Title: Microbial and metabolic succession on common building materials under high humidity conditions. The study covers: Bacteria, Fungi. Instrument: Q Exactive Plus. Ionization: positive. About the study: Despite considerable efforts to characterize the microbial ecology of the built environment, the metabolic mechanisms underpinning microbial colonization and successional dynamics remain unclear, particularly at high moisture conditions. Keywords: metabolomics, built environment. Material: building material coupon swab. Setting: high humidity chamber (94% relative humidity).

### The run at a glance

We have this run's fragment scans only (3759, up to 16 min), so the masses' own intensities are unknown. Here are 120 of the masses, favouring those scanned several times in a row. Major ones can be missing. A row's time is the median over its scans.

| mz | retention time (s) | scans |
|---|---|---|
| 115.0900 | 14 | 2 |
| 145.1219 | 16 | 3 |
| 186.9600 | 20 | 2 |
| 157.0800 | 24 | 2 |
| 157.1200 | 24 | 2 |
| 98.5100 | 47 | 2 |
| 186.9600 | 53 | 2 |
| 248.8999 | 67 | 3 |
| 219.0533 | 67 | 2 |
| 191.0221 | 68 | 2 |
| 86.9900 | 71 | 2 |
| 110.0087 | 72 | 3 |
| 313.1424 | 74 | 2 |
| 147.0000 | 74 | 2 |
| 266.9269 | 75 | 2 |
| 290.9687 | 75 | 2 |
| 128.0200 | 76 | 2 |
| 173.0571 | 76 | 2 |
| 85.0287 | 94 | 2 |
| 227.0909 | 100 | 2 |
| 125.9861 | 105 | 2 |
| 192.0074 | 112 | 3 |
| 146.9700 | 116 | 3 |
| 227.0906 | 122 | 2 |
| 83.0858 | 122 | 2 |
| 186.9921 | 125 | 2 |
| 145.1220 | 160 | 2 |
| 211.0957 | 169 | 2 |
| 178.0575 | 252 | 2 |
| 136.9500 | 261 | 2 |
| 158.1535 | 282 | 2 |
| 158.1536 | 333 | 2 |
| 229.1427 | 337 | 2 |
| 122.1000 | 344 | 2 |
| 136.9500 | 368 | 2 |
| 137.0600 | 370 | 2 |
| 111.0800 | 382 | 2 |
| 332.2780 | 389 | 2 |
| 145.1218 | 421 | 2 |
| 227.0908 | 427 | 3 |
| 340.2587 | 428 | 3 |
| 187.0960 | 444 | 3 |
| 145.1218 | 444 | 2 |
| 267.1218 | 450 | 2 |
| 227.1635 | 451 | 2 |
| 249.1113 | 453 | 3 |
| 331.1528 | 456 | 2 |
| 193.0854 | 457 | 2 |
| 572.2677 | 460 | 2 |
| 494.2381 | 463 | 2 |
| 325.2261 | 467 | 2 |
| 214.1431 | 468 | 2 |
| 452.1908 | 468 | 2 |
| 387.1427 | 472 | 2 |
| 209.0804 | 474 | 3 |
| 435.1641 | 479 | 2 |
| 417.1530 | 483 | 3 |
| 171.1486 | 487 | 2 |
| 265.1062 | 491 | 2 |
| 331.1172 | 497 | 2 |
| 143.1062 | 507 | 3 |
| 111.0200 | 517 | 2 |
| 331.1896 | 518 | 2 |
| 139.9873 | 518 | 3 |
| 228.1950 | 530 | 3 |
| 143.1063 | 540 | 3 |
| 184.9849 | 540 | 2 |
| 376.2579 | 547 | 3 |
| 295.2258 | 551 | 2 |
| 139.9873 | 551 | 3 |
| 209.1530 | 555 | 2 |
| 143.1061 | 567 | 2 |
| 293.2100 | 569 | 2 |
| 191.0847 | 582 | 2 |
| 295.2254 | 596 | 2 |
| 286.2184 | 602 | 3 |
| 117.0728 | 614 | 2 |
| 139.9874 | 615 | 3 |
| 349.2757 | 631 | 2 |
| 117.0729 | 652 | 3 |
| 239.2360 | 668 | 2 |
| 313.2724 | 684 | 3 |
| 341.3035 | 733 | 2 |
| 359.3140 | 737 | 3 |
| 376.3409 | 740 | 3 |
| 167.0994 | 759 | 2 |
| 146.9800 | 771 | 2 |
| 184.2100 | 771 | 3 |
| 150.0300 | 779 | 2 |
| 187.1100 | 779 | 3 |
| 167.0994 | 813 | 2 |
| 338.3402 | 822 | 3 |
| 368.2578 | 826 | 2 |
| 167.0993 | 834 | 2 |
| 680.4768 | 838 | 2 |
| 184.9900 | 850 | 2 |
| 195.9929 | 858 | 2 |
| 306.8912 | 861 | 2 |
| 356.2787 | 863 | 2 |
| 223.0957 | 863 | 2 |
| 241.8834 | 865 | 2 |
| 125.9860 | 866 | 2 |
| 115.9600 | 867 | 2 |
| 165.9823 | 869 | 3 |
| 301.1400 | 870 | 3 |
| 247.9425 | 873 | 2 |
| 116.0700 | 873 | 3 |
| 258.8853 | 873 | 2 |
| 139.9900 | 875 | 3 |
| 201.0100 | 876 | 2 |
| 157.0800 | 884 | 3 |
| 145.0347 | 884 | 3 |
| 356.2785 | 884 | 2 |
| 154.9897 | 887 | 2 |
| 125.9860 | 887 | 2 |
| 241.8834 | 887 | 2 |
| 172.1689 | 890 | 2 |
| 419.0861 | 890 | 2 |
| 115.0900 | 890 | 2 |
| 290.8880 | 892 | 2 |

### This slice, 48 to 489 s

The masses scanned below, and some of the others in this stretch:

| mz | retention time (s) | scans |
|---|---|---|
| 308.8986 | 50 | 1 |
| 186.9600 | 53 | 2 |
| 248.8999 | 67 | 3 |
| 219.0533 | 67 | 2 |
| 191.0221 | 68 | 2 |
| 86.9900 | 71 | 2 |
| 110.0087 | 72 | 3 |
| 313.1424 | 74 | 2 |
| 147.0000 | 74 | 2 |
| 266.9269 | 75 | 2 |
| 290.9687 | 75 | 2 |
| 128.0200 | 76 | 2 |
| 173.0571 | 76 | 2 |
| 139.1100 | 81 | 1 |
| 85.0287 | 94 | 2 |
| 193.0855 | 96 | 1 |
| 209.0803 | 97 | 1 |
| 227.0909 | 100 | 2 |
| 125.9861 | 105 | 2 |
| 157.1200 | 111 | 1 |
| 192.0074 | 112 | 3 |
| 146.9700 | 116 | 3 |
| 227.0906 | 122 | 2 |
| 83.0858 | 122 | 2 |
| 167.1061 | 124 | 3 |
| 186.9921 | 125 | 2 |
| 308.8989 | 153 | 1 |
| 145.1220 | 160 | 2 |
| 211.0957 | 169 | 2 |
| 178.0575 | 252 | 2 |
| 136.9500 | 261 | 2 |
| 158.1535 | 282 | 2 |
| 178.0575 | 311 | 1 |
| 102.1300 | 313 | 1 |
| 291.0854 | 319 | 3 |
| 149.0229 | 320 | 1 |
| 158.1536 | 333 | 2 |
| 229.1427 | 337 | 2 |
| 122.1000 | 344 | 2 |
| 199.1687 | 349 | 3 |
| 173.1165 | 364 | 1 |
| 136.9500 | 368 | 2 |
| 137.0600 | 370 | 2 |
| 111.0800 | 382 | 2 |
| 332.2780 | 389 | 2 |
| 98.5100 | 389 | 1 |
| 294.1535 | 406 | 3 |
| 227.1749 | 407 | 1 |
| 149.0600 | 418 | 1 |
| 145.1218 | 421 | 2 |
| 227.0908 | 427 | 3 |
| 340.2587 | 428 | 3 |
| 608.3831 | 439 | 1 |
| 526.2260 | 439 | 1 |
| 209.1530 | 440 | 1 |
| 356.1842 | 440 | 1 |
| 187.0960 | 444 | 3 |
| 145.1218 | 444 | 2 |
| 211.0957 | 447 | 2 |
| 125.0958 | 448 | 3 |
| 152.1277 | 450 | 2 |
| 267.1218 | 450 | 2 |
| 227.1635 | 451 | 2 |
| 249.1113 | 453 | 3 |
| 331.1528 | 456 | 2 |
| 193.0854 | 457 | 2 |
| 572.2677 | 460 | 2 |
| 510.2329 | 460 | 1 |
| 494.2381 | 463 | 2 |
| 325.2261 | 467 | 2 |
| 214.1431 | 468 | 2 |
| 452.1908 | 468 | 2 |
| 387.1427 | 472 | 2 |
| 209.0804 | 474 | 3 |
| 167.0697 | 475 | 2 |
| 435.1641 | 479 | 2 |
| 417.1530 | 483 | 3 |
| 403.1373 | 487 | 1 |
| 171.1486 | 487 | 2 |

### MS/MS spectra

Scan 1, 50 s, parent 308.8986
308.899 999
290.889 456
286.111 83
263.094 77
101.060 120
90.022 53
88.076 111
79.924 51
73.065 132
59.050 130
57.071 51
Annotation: Precursor loses H2O to 290.889. Small ions: 101.060 C5H9O2+, 88.076 C4H10NO+, 73.065 C4H9O+, 59.050 C3H7O+, 57.071 C4H9+.

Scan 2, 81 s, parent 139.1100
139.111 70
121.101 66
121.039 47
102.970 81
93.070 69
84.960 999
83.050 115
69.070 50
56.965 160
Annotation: Ion formula probably C9H15O+. Some main peaks are unassigned, so the spectrum may be mixed.

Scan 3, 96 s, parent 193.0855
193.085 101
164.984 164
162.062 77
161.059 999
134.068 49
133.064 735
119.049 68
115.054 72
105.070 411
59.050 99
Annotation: The ion is C11H13O3+. Confidence 1.00. Likely class: Phenols.
Peak formulas, by exact mass: m/z 59.050 C3H7O+ | m/z 105.070 C8H9+ loss of C3H4O3 | m/z 115.054 C9H7+ loss of C2H6O3 | m/z 119.049 C8H7O+ loss of C3H6O2 | m/z 133.064 C9H9O+ loss of C2H4O2 | m/z 161.059 C10H9O2+ loss of CH4O | m/z 193.085 precursor

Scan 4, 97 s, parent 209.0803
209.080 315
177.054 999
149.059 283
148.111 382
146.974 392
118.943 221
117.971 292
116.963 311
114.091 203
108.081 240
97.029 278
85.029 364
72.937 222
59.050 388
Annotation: The ion is C11H13O4+. Confidence 0.99.
Peak formulas, by exact mass: m/z 59.050 C3H7O+ | m/z 85.029 C4H5O2+ | m/z 97.029 C5H5O2+ | m/z 149.059 C9H9O2+ loss of C2H4O2 | m/z 177.054 C10H9O3+ loss of CH4O | m/z 209.080 precursor
Ranked candidates for C11H12O4 [M+H]+: Methyl ferulate, COC(=O)C=Cc1ccc(O)c(OC)c1: 9% | Sinapaldehyde, COc1cc(C=CC=O)cc(OC)c1O: 8% | not listed: 83%

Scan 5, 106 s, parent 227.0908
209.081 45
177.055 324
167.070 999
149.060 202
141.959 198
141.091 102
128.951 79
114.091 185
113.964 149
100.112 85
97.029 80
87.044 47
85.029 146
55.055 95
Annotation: Likely formula C11H14O5 ([M+H]+, ion C11H15O5+). Confidence 0.96.
Peak formulas, by exact mass: m/z 55.055 C4H7+ | m/z 85.029 C4H5O2+ | m/z 87.044 C4H7O2+ | m/z 97.029 C5H5O2+ | m/z 141.091 C8H13O2+ loss of C3H2O3 | m/z 149.060 C9H9O2+ loss of C2H6O3 | m/z 167.070 C9H11O3+ loss of C2H4O2 | m/z 177.055 C10H9O3+ | m/z 209.081 C11H13O4+ loss of H2O

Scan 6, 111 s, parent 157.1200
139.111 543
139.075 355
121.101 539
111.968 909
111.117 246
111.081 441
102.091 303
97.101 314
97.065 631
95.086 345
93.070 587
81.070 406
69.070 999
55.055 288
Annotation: The ion is C9H17O2+. Confidence 0.92.
Peak formulas, by exact mass: m/z 55.055 C4H7+ | m/z 69.070 C5H9+ loss of C4H8O2 | m/z 81.070 C6H9+ loss of C3H8O2 | m/z 93.070 C7H9+ | m/z 95.086 C7H11+ loss of C2H6O2 | m/z 97.065 C6H9O+ loss of C3H8O | m/z 97.101 C7H13+ loss of C2H4O2 | m/z 111.081 C7H11O+ loss of C2H6O | m/z 111.117 C8H15+ loss of CH2O2 | m/z 121.101 C9H13+ loss of 2 H2O | m/z 139.111 C9H15O+ loss of H2O

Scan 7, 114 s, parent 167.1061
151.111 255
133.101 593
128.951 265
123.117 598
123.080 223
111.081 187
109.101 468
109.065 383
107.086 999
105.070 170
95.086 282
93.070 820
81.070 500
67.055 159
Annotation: Likely formula C10H14O2 ([M+H]+, ion C10H15O2+). Confidence 0.76.
Peak formulas, by exact mass: m/z 67.055 C5H7+ | m/z 81.070 C6H9+ loss of C4H6O2 | m/z 93.070 C7H9+ loss of C3H6O2 | m/z 95.086 C7H11+ loss of C3H4O2 | m/z 105.070 C8H9+ loss of C2H6O2 | m/z 107.086 C8H11+ loss of C2H4O2 | m/z 109.065 C7H9O+ loss of C3H6O | m/z 109.101 C8H13+ loss of C2H2O2 | m/z 111.081 C7H11O+ loss of C3H4O | m/z 123.080 C8H11O+ loss of C2H4O | m/z 123.117 C9H15+ loss of CO2
Ranked candidates for C10H14O2 [M+H]+: Nepetalactone, CC1=COC(=O)C2C(C)CCC12: 7% | Wine lactone, CC1=CC2OC(=O)C(C)C2CC1: 4% | not listed: 89%

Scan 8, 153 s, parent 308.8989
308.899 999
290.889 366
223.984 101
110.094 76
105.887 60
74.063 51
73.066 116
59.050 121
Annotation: Precursor loses H2O to 290.889. Small ions: 73.066 C4H9O+, 59.050 C3H7O+.

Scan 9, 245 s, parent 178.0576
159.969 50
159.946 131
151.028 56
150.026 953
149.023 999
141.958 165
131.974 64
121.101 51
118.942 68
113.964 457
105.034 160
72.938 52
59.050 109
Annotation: Precursor loses C2H4 to 150.026. Small ions: 59.050 C3H7O+.

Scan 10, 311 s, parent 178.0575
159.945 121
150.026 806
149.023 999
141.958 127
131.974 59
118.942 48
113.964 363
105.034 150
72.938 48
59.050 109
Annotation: Precursor loses C2H4 to 150.026. Small ions: 59.050 C3H7O+.

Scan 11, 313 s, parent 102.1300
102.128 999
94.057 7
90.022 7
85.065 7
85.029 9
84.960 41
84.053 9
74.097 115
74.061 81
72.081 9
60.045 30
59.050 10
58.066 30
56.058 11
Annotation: Likely formula C6H15N ([M+H]+, ion C6H16N+).

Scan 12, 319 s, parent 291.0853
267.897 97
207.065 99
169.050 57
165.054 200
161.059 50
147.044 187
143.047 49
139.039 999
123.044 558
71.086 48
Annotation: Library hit: epicatechin; C15H14O6; [M+H]+; Oc1cc(O)c2c(c1)OC(c1ccc(O)c(O)c1)C(O)C2. The isomer 3`,4,4`,5,7-Pentahydroxyflavan (Oc1cc(O)c2c(c1)OC(c1ccc(O)c(O)c1)CC2O) fits about as well. Belongs to Phenylpropanoids and polyketides / Flavonoids.
Peak formulas, by exact mass: m/z 123.044 C7H7O2+ | m/z 139.039 C7H7O3+ | m/z 147.044 C9H7O2+ | m/z 161.059 C10H9O2+ | m/z 165.054 C9H9O3+ | m/z 169.050 C8H9O4+ | m/z 207.065 C11H11O4+ loss of C4H4O2

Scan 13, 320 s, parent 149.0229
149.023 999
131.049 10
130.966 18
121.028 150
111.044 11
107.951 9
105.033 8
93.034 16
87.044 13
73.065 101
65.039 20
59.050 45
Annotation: The ion is C8H5O3+. Confidence 1.00.
Peak formulas, by exact mass: m/z 65.039 C5H5+ loss of C3O3 | m/z 93.034 C6H5O+ loss of C2O2 | m/z 105.033 C7H5O+ loss of CO2 | m/z 121.028 C7H5O2+ loss of CO | m/z 149.023 precursor

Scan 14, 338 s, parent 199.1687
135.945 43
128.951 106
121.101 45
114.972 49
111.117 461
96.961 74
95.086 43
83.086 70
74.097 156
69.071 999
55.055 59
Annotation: Likely formula C12H22O2 ([M+H]+, ion C12H23O2+). Confidence 0.90.
Peak formulas, by exact mass: m/z 55.055 C4H7+ | m/z 69.071 C5H9+ | m/z 83.086 C6H11+ | m/z 95.086 C7H11+ | m/z 111.117 C8H15+ loss of C4H8O2 | m/z 121.101 C9H13+

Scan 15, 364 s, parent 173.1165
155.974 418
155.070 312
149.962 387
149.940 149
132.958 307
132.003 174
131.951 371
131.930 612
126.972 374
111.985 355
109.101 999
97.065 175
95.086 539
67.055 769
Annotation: Likely formula C9H16O3 ([M+H]+, ion C9H17O3+).

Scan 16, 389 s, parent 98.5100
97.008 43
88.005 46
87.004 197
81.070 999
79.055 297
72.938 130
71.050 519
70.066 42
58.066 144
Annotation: No confident match or formula.

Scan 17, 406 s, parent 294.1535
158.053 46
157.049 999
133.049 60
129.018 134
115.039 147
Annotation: [M+NH4]+, C12H20O7, CCOC(=O)CC(O)(CC(=O)OCC)C(=O)OCC, Triethyl citrate [level 2]. Compound class: Organic acids and derivatives / Carboxylic acids and derivatives.
Peak formulas, by exact mass: m/z 115.039 C5H7O3+ | m/z 129.018 C5H5O4+ | m/z 133.049 C5H9O4+ | m/z 157.049 C7H9O4+

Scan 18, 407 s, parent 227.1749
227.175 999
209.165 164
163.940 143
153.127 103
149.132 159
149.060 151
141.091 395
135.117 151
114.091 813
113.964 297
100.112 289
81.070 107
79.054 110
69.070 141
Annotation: The ion is C12H23N2O2+. Confidence 0.93.
Peak formulas, by exact mass: m/z 69.070 C5H9+ | m/z 79.054 C6H7+ | m/z 81.070 C6H9+ | m/z 100.112 C6H14N+ | m/z 114.091 C6H12NO+ | m/z 135.117 C10H15+ loss of C2H8N2O2 | m/z 141.091 C8H13O2+ loss of C4H10N2 | m/z 149.132 C11H17+ loss of CH6N2O2 | m/z 153.127 C10H17O+ loss of C2H6N2O | m/z 209.165 C12H21N2O+ loss of H2O | m/z 227.175 precursor

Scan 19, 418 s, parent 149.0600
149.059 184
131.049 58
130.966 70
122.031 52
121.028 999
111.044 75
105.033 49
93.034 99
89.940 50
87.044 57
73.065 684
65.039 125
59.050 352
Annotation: The ion is C9H9O2+. Confidence 0.98.
Peak formulas, by exact mass: m/z 65.039 C5H5+ loss of C4H4O2 | m/z 93.034 C6H5O+ loss of C3H4O | m/z 105.033 C7H5O+ loss of C2H4O | m/z 111.044 C6H7O2+ loss of C3H2 | m/z 121.028 C7H5O2+ loss of C2H4 | m/z 131.049 C9H7O+ loss of H2O | m/z 149.059 precursor

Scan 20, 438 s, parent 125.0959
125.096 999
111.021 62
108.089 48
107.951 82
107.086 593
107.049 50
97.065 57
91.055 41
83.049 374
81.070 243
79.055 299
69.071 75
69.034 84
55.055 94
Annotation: The ion is C8H13O+. Confidence 1.00.
Peak formulas, by exact mass: m/z 55.055 C4H7+ loss of C4H6O | m/z 69.034 C4H5O+ loss of C4H8 | m/z 69.071 C5H9+ loss of C3H4O | m/z 79.055 C6H7+ loss of C2H6O | m/z 81.070 C6H9+ loss of C2H4O | m/z 83.049 C5H7O+ loss of C3H6 | m/z 91.055 C7H7+ | m/z 97.065 C6H9O+ loss of C2H4 | m/z 107.086 C8H11+ loss of H2O | m/z 125.096 precursor

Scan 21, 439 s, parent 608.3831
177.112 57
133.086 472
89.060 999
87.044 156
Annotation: [M+NH4]+ of C26H54O14: HO-PEG13-OH, OCCOCCOCCOCCOCCOCCOCCOCCOCCOCCOCCOCCOCCO. Confidence 0.97. Likely class: Organooxygen compounds.
Peak formulas, by exact mass: m/z 87.044 C4H7O2+ | m/z 89.060 C4H9O2+ | m/z 133.086 C6H13O3+ | m/z 177.112 C8H17O4+
Ranked candidates for C26H54O14 [M+NH4]+: HO-PEG13-OH, OCCOCCOCCOCCOCCOCCOCCOCCOCCOCCOCCOCCOCCO: 97% | not listed: 3%

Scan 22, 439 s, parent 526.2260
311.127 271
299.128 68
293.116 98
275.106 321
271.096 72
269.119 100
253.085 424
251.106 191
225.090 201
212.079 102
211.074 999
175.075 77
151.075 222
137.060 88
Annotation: Likely formula C25H32O11 ([M+NH4]+, ion C25H36NO11+). Confidence 0.93. Likely class: Diarylheptanoids.
Peak formulas, by exact mass: m/z 137.060 C8H9O2+ | m/z 151.075 C9H11O2+ | m/z 175.075 C11H11O2+ | m/z 211.074 C14H11O2+ | m/z 225.090 C15H13O2+ | m/z 251.106 C17H15O2+ | m/z 253.085 C16H13O3+ | m/z 269.119 C20H15N+• | m/z 271.096 C16H15O4+ | m/z 275.106 C19H15O2+ | m/z 299.128 C18H19O4+

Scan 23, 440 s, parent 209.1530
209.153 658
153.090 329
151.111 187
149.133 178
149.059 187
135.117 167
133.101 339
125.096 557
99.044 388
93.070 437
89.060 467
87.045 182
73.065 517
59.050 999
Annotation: The ion is C13H21O2+. Confidence 1.00.
Peak formulas, by exact mass: m/z 59.050 C3H7O+ | m/z 73.065 C4H9O+ | m/z 87.045 C4H7O2+ | m/z 93.070 C7H9+ | m/z 99.044 C5H7O2+ | m/z 125.096 C8H13O+ loss of C5H8O | m/z 133.101 C10H13+ loss of C3H8O2 | m/z 135.117 C10H15+ loss of C3H6O2 | m/z 149.133 C11H17+ loss of C2H4O2 | m/z 151.111 C10H15O+ loss of C3H6O | m/z 153.090 C9H13O2+ loss of C4H8 | m/z 209.153 precursor

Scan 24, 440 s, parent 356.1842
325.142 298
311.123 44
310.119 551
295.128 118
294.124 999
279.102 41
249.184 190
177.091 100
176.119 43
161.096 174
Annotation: Formula C21H25NO4, ion [M+H]+. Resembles Glaucine (COc1cc2c(cc1OC)-c1c(OC)c(OC)cc3c1C(C2)N(C)CC3) but not peak for peak; possibly an isomer. Compound class: Alkaloids and derivatives / Aporphines.
Peak formulas, by exact mass: m/z 279.102 C18H15O3+ | m/z 294.124 C19H18O3+• | m/z 310.119 C19H18O4+• | m/z 325.142 C20H21O4+ loss of CH5N

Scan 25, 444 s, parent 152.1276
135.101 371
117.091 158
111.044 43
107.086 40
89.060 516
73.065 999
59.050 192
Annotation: Likely formula C6H14O3 ([M+NH4]+, ion C6H18NO3+). Confidence 0.99. Likely class: Organooxygen compounds.
Peak formulas, by exact mass: m/z 59.050 C3H7O+ | m/z 73.065 C4H9O+ | m/z 89.060 C4H9O2+ | m/z 117.091 C6H13O2+ loss of H2O + NH3 | m/z 135.101 C6H15O3+ loss of NH3
Ranked candidates for C6H14O3 [M+NH4]+: 2-(2-Ethoxyethoxy)ethanol, CCOCCOCCO: 50% | not listed: 50%

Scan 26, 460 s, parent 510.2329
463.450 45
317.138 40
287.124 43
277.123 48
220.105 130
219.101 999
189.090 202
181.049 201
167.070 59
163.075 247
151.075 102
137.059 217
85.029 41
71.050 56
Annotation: Ion formula probably C25H36NO10+. Confidence 0.68.
Peak formulas, by exact mass: m/z 71.050 C4H7O+ | m/z 85.029 C4H5O2+ | m/z 137.059 C8H9O2+ | m/z 151.075 C9H11O2+ | m/z 163.075 C10H11O2+ | m/z 167.070 C9H11O3+ | m/z 181.049 C9H9O4+ | m/z 189.090 C12H13O2+ | m/z 219.101 C13H15O3+ | m/z 277.123 C19H17O2+ | m/z 317.138 C18H21O5+
Ranked candidates for C25H32O10 [M+NH4]+: Massonianoside B, COc1cc(C2Oc3c(O)cc(CCCO)cc3C2CO)ccc1OC1OC(C)C(O)C(O)C1O: 8% | Schizandriside, COc1cc(C2c3cc(O)c(OC)cc3CC(CO)C2COC2OCC(O)C(O)C2O)ccc1O: 5% | Isolariciresinol 9'-O-arabinofuranoside, COc1cc(C2c3cc(O)c(OC)cc3CC(CO)C2COC2OC(CO)C(O)C2O)ccc1O: 3% | not listed: 84%

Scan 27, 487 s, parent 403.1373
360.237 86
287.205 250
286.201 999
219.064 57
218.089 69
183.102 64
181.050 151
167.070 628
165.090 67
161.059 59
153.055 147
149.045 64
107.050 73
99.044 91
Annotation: Ion formula probably C21H23O8+. Some main peaks are unassigned, so the spectrum may be mixed.

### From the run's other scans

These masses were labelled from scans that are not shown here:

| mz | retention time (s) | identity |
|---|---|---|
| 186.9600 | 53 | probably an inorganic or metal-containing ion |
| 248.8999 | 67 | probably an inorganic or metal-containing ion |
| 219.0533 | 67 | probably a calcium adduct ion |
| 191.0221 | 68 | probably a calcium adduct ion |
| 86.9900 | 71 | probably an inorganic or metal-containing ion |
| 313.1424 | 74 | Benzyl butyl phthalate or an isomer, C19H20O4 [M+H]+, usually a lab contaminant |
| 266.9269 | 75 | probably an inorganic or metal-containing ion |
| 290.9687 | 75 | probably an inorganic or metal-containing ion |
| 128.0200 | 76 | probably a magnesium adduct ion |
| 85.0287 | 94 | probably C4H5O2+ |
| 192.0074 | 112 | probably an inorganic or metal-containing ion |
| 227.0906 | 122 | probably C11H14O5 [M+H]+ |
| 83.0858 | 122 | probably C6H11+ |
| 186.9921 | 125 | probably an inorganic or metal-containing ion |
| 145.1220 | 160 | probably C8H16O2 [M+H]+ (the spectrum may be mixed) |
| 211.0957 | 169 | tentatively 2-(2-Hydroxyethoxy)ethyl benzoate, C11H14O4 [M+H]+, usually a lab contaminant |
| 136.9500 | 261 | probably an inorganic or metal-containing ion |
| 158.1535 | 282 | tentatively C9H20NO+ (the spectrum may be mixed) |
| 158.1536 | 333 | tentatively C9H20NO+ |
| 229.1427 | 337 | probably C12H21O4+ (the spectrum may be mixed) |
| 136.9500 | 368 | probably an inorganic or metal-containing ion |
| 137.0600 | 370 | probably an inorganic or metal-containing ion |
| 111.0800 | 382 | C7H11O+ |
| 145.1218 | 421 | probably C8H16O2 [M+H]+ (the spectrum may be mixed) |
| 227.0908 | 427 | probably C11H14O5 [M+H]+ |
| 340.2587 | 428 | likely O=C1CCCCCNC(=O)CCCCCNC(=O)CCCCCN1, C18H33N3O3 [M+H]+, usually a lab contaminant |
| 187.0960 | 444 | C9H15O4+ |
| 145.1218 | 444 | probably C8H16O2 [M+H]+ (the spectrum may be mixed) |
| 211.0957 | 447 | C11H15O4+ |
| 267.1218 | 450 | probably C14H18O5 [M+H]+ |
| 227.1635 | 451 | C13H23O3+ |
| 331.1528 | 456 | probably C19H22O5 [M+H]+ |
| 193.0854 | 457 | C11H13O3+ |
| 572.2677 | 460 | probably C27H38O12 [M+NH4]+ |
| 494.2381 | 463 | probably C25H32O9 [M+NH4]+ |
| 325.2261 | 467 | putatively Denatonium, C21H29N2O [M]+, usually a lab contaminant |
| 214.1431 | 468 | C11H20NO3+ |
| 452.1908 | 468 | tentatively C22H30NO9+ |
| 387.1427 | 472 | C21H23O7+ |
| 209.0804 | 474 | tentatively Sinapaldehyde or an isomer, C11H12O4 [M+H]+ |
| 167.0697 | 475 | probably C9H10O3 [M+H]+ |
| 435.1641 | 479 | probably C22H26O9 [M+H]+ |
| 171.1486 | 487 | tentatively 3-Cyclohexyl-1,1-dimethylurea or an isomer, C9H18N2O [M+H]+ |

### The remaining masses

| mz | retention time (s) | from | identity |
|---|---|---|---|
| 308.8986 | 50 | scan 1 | not assigned |
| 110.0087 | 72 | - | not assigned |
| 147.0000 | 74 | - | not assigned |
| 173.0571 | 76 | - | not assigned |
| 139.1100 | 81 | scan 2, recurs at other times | tentatively C9H15O+ (the spectrum may be mixed) (perhaps background, or a peak's tail) |
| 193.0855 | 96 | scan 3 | C11H13O3+ |
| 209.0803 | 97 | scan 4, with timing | probably [M+H-H2O]+ of the molecule that gives 227.0909 (C11H14O5) |
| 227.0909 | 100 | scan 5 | probably C11H14O5 [M+H]+ |
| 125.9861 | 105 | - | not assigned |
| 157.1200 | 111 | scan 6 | C9H17O2+ |
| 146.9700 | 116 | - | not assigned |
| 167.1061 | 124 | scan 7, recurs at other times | probably C10H14O2 [M+H]+ (perhaps background, or a peak's tail) |
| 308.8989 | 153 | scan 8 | not assigned |
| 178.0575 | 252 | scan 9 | not assigned |
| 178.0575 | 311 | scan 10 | not assigned |
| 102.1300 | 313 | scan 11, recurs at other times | probably C6H15N [M+H]+ (perhaps background, or a peak's tail) |
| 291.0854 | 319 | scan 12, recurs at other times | putatively epicatechin or an isomer, C15H14O6 [M+H]+ (perhaps background, or a peak's tail) |
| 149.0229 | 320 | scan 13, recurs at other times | C8H5O3+ (perhaps background, or a peak's tail) |
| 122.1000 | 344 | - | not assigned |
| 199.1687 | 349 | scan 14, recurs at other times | probably C12H22O2 [M+H]+ (perhaps background, or a peak's tail) |
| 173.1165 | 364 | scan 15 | probably C9H16O3 [M+H]+ |
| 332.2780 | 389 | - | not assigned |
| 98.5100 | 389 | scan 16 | not assigned |
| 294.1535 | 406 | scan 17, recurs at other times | putatively Triethyl citrate, C12H20O7 [M+NH4]+, usually a lab contaminant (perhaps background, or a peak's tail) |
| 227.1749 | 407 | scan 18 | C12H23N2O2+ |
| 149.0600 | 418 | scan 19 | C9H9O2+ |
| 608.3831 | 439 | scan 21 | HO-PEG13-OH, C26H54O14 [M+NH4]+, usually a lab contaminant |
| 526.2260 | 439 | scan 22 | probably C25H32O11 [M+NH4]+ |
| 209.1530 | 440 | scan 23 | C13H21O2+ |
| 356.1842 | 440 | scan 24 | tentatively Glaucine or an isomer, C21H25NO4 [M+H]+ |
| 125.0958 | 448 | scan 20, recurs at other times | C8H13O+ (perhaps background, or a peak's tail) |
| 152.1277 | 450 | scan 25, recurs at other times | probably C6H14O3 [M+NH4]+ (perhaps background, or a peak's tail) |
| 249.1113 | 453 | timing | probably [M+H-H2O]+ of the molecule that gives 267.1218 (C14H18O5) |
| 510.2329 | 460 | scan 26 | tentatively C25H36NO10+ |
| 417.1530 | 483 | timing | probably [M+H-H2O]+ of the molecule that gives 435.1641 (C22H26O9) |
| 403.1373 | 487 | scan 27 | tentatively C21H23O8+ (the spectrum may be mixed) |

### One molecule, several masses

- At 100 s, 2 masses probably come from one molecule, C11H14O5: 227.0909 [M+H]+ and 209.0803 [M+H-H2O]+.
- At 450 s, 2 masses probably come from one molecule, C14H18O5: 267.1218 [M+H]+ and 249.1113 [M+H-H2O]+.
- At 479 s, 2 masses probably come from one molecule, C22H26O9: 435.1641 [M+H]+ and 417.1530 [M+H-H2O]+.